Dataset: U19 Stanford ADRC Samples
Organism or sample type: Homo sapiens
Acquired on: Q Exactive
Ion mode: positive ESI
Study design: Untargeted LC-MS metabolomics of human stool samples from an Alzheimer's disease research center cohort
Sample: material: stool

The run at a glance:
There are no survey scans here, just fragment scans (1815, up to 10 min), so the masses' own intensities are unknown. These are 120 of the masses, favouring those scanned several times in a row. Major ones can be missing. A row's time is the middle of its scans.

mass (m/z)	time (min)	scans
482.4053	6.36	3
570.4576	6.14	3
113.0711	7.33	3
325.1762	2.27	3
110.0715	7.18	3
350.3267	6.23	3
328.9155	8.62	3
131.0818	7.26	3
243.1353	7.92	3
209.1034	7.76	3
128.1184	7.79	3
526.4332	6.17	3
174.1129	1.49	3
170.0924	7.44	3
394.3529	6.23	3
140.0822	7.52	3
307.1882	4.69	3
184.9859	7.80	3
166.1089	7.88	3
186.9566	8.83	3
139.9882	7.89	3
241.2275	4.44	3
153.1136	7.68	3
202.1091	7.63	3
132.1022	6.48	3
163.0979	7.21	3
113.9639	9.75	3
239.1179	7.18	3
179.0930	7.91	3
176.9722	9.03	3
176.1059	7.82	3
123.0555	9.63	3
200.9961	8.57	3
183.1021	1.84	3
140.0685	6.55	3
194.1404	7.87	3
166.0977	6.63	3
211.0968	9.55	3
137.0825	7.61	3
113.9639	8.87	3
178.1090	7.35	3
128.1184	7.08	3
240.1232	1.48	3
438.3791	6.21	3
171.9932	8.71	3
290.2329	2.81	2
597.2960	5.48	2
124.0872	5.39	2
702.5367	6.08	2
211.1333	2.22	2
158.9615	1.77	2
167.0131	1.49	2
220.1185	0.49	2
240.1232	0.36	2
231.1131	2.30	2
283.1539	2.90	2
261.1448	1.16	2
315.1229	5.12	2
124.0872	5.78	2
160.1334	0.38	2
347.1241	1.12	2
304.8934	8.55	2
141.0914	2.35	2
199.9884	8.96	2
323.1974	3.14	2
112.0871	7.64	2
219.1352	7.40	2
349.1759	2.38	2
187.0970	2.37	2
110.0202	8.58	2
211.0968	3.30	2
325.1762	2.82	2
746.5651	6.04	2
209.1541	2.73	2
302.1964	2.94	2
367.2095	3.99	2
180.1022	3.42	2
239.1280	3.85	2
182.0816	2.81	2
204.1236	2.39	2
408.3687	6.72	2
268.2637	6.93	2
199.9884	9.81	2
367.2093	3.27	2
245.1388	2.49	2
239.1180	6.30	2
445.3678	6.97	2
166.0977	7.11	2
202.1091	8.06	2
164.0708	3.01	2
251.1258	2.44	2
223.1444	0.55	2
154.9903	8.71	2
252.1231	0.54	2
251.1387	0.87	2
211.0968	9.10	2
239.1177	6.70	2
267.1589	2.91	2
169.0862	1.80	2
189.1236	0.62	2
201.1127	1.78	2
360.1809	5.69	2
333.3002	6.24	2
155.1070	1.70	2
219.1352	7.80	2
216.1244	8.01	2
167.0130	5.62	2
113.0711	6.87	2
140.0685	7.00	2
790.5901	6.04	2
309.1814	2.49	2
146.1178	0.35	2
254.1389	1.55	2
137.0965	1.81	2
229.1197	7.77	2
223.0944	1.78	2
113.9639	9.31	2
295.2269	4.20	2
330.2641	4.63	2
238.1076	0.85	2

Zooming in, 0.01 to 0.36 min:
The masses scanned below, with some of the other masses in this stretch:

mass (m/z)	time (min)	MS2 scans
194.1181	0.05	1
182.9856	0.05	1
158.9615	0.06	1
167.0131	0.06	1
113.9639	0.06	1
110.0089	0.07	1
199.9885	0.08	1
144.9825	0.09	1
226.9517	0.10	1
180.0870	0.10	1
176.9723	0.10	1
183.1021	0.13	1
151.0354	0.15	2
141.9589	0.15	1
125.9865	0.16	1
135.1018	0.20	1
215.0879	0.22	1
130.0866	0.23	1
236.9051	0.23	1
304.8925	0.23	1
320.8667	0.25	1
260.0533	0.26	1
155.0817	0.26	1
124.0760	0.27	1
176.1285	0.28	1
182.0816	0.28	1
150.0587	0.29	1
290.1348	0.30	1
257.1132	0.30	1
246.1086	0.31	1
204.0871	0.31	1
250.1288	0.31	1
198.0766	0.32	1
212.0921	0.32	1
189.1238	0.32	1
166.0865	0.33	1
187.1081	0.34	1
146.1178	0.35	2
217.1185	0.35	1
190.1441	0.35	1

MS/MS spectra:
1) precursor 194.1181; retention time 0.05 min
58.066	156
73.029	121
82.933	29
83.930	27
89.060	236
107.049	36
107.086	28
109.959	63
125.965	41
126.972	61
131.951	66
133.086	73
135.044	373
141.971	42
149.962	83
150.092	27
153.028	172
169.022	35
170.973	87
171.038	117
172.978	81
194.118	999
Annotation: Tentative composition C11H16NO2+.
Structure candidates, most likely first:
  (4-carboxyphenyl)methyl-trimethylazanium, C[N+](C)(C)Cc1ccc(C(=O)O)cc1 as [M]+: 0.19
  (3-carboxyphenyl)methyl-trimethylazanium, C[N+](C)(C)Cc1cccc(C(=O)O)c1 as [M]+: 0.07
  1,3-Benzodioxolylbutanamine, CCC(N)Cc1ccc2c(c1)OCO2 as [M+H]+: 0.06
  other: 0.68
Peak assignments:
  58.066 C3H8N+
  73.029 C3H5O2+
  107.049 C7H7O+ (C4H9NO lost)
  107.086 C8H11+ (C3H5NO2 lost)
  135.044 C8H7O2+ (C3H9N lost)
  150.092 C9H12NO+ (C2H4O lost)
  194.118 C11H16NO2+ (precursor)

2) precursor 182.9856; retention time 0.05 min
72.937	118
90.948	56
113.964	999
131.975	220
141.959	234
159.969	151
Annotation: Likely inorganic or metal-containing ion.

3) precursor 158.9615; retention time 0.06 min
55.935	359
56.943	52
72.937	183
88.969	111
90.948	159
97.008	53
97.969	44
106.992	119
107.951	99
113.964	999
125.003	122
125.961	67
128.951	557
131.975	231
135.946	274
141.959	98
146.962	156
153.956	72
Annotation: Likely salt cluster ion.

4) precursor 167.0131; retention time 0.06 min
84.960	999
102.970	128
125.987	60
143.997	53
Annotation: Likely inorganic or metal-containing ion.

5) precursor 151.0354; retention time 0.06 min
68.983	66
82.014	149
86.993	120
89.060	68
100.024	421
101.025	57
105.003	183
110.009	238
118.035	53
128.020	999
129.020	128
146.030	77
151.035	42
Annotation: Probably not a sample metabolite as such: magnesium adduct ion, MgC5H7N2O2+.

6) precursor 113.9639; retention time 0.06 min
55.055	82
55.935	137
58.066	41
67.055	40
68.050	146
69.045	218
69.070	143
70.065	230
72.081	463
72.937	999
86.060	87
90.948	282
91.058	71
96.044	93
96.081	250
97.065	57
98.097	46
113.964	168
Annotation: Probably not a sample metabolite as such: iron adduct ion, FeC2H4NO+. This scan alone may not settle the call.

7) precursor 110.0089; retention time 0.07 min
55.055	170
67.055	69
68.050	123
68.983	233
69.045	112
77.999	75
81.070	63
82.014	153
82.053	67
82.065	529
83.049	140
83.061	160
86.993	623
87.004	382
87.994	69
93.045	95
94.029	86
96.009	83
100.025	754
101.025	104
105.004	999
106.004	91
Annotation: Probably not a sample metabolite as such: magnesium adduct ion, MgC3H4NO2+.

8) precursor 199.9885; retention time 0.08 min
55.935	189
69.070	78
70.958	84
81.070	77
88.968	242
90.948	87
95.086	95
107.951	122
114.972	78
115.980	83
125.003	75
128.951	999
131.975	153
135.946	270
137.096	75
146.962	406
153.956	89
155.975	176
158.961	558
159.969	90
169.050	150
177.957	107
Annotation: Likely inorganic or metal-containing ion.

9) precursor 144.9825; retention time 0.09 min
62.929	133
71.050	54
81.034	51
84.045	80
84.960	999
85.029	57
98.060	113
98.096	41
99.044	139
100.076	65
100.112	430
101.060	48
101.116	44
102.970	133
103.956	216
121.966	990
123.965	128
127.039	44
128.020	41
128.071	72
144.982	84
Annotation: Likely inorganic or metal-containing ion. This scan alone may not settle the call.

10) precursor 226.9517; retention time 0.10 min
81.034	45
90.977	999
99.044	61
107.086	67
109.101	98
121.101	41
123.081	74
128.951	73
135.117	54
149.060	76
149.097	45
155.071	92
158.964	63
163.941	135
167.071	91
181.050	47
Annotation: Likely salt cluster ion.

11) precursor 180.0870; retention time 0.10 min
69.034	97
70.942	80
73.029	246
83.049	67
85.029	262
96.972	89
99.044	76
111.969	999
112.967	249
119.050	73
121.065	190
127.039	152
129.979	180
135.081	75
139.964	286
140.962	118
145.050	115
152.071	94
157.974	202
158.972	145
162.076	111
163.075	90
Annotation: C6H14NO5+; most likely C6H10O5 as [M+NH4]+. No structure assigned. Some main peaks are unassigned, so the spectrum may be mixed.

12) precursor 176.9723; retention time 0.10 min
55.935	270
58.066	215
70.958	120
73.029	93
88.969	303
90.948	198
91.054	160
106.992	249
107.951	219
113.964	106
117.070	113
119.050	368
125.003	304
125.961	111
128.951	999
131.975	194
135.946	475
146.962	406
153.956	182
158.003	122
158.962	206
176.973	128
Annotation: Probably not a sample metabolite as such: iron adduct ion, FeC3H7NO4+.

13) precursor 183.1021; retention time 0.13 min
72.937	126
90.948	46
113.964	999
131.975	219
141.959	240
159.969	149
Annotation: Likely inorganic or metal-containing ion.

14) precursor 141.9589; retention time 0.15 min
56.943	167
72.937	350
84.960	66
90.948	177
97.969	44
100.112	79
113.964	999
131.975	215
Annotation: Likely inorganic or metal-containing ion.

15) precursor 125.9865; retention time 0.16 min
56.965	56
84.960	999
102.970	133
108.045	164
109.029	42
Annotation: Probably not a sample metabolite as such: calcium adduct ion, CaC3H4NO2+.

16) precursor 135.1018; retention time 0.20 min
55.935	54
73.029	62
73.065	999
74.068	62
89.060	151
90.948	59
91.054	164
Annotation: Likely 2-(2-Ethoxyethoxy)ethanol, CCOCCOCCO (C6H14O3, [M+H]+). Likely class: Organooxygen compounds. This scan alone may not settle the call.
Structure candidates for C6H14O3 [M+H]+, most likely first:
  2-(2-Ethoxyethoxy)ethanol, CCOCCOCCO: 0.74
  other: 0.26
Peak assignments:
  73.029 C3H5O2+
  73.065 C4H9O+ (piece *CCOCC)
  89.060 C4H9O2+ (C2H6O lost)

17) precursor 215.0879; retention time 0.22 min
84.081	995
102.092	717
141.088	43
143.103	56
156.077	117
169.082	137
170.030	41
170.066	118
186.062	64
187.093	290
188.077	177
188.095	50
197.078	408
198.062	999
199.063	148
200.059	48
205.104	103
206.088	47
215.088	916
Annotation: Precursor loses NH3 to 198.062, H2O to 197.078, HCN to 188.077, CO to 187.093. Formula: undetermined. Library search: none.

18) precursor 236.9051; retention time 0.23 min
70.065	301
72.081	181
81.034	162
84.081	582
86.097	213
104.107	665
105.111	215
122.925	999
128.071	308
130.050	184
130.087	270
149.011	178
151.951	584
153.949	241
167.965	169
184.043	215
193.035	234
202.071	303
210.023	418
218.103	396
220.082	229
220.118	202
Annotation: Formula: undetermined. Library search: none.

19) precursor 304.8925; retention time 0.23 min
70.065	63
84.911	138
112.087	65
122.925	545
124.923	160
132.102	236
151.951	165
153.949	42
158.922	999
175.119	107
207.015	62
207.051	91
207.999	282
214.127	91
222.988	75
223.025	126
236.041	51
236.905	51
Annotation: Likely inorganic or metal-containing ion. This scan alone may not settle the call.

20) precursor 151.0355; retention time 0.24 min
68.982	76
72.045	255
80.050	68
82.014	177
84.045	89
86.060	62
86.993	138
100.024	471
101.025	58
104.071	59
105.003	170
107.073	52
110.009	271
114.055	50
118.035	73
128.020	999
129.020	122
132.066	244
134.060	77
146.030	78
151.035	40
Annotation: Probably not a sample metabolite as such: magnesium adduct ion, MgC5H7N2O2+.

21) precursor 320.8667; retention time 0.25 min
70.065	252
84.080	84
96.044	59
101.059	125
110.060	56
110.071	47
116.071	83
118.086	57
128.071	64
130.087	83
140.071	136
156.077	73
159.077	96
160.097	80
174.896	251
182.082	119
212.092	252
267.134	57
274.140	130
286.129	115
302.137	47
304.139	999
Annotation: By mass alone: 118.086 C5H12NO2+, 116.071 C5H10NO2+, 110.060 C6H8NO+, 84.080 C5H10N+, 70.065 C4H8N+. Formula: undetermined. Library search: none.

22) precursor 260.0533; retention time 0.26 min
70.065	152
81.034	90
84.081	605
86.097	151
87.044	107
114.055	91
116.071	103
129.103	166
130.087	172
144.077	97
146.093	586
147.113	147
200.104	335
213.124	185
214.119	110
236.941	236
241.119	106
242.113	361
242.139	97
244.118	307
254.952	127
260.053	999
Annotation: Tentative composition C6H15NO8P+. This scan alone may not settle the call.

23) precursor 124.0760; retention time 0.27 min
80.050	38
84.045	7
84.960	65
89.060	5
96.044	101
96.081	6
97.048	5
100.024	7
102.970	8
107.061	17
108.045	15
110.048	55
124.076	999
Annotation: C7H10NO+; most likely C7H9NO as [M+H]+. No structure assigned.
Peak assignments:
  80.050 C5H6N+ (C2H4O lost)
  84.045 C4H6NO+ (C3H4 lost)
  96.044 C5H6NO+ (C2H4 lost)
  96.081 C6H10N+ (CO lost)
  108.045 C6H6NO+ (CH4 lost)
  124.076 C7H10NO+ (precursor)

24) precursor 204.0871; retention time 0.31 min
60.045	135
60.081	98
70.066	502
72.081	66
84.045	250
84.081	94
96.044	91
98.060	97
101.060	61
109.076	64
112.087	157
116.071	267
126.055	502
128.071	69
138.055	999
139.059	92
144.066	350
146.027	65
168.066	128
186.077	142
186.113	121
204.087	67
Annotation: Likely N-acetylglucosamine, CC(=O)NC1C(O)OC(CO)C(O)C1O or a close isomer (C8H15NO6, [M+H-H2O]+). Likely class: Organooxygen compounds.
Structure candidates for C8H15NO6 [M+H-H2O]+, most likely first:
  N-acetylglucosamine, CC(=O)NC1C(O)OC(CO)C(O)C1O: 0.43
  N-Acetyl-D-Mannosamine, CC(=O)NC(C=O)C(O)C(O)C(O)CO: 0.05
  CC(=O)NC1C(O)C(O)OC(CO)C1O: 0.04
  other: 0.48
Peak assignments:
  60.045 C2H6NO+
  60.081 C3H10N+
  70.066 C4H8N+
  72.081 C4H10N+
  84.045 C4H6NO+
  84.081 C5H10N+
  96.044 C5H6NO+
  98.060 C5H8NO+
  101.060 C5H9O2+
  116.071 C5H10NO2+ (C3H4O3 lost)
  126.055 C6H8NO2+ (C2H6O3 lost)
  128.071 C6H10NO2+ (C2H4O3 lost)
  138.055 C7H8NO2+
  144.066 C6H10NO3+ (C2H4O2 lost)
  168.066 C8H10NO3+ (2 H2O lost)
  186.077 C8H12NO4+ (H2O lost)
  204.087 C8H14NO5+ (precursor)

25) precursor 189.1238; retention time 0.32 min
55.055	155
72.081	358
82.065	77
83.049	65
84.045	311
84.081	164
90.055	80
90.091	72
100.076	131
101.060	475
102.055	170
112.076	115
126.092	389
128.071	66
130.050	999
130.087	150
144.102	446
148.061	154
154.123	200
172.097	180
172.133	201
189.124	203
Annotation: C8H17N2O3+; most likely C8H16N2O3 as [M+H]+. No structure assigned.
Peak assignments:
  55.055 C4H7+
  72.081 C4H10N+
  82.065 C5H8N+
  83.049 C5H7O+
  84.045 C4H6NO+
  84.081 C5H10N+
  90.055 C3H8NO2+ (C5H9NO lost)
  90.091 C4H12NO+ (C4H5NO2 lost)
  100.076 C5H10NO+ (C3H7NO2 lost)
  101.060 C5H9O2+ (C3H8N2O lost)
  102.055 C4H8NO2+ (C4H9NO lost)
  112.076 C6H10NO+ (C2H7NO2 lost)
  126.092 C7H12NO+ (CH5NO2 lost)
  128.071 C6H10NO2+ (C2H7NO lost)
  130.050 C5H8NO3+ (C3H9N lost)
  130.087 C6H12NO2+ (C2H5NO lost)
  144.102 C7H14NO2+ (CH3NO lost)
  172.097 C8H14NO3+ (NH3 lost)
  189.124 C8H17N2O3+ (precursor)

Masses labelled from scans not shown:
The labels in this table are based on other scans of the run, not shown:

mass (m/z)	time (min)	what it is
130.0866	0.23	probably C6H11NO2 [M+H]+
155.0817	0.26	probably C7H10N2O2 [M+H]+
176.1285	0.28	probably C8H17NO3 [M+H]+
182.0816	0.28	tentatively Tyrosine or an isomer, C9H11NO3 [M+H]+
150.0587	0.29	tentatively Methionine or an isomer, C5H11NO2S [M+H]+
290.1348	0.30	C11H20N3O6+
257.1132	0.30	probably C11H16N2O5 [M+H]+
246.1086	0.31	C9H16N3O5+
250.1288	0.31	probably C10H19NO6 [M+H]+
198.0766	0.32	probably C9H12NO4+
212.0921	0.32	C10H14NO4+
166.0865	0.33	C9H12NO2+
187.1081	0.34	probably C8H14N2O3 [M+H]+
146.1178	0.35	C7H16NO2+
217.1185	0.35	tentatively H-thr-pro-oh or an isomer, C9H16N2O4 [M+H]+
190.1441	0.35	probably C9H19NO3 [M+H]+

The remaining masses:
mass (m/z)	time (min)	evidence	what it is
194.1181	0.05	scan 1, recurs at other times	tentatively C11H16NO2+ (perhaps background, or a peak's tail)
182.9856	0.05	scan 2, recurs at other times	probably an inorganic or metal-containing ion (perhaps background, or a peak's tail)
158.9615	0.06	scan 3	probably a salt cluster ion
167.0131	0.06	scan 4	probably an inorganic or metal-containing ion
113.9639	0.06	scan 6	probably an iron adduct ion
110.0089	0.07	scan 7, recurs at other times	probably a magnesium adduct ion (perhaps background, or a peak's tail)
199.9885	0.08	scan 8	probably an inorganic or metal-containing ion
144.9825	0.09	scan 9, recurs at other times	probably an inorganic or metal-containing ion (perhaps background, or a peak's tail)
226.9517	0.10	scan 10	probably a salt cluster ion
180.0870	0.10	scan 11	probably C6H10O5 [M+NH4]+ (the spectrum may be mixed)
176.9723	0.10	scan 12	probably an iron adduct ion
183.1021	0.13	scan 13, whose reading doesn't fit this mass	unknown
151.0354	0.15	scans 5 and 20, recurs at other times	probably a magnesium adduct ion (perhaps background, or a peak's tail)
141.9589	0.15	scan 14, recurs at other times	probably an inorganic or metal-containing ion (perhaps background, or a peak's tail)
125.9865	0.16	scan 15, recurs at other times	probably a calcium adduct ion (perhaps background, or a peak's tail)
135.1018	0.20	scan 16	likely 2-(2-Ethoxyethoxy)ethanol, C6H14O3 [M+H]+, usually a lab contaminant
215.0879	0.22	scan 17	unknown
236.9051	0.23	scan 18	unknown
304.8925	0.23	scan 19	probably an inorganic or metal-containing ion
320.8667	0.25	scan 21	unknown
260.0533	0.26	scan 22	tentatively C6H15NO8P+
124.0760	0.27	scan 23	probably C7H9NO [M+H]+
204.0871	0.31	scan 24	likely N-acetylglucosamine or an isomer, C8H15NO6 [M+H-H2O]+
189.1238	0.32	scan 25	probably C8H16N2O3 [M+H]+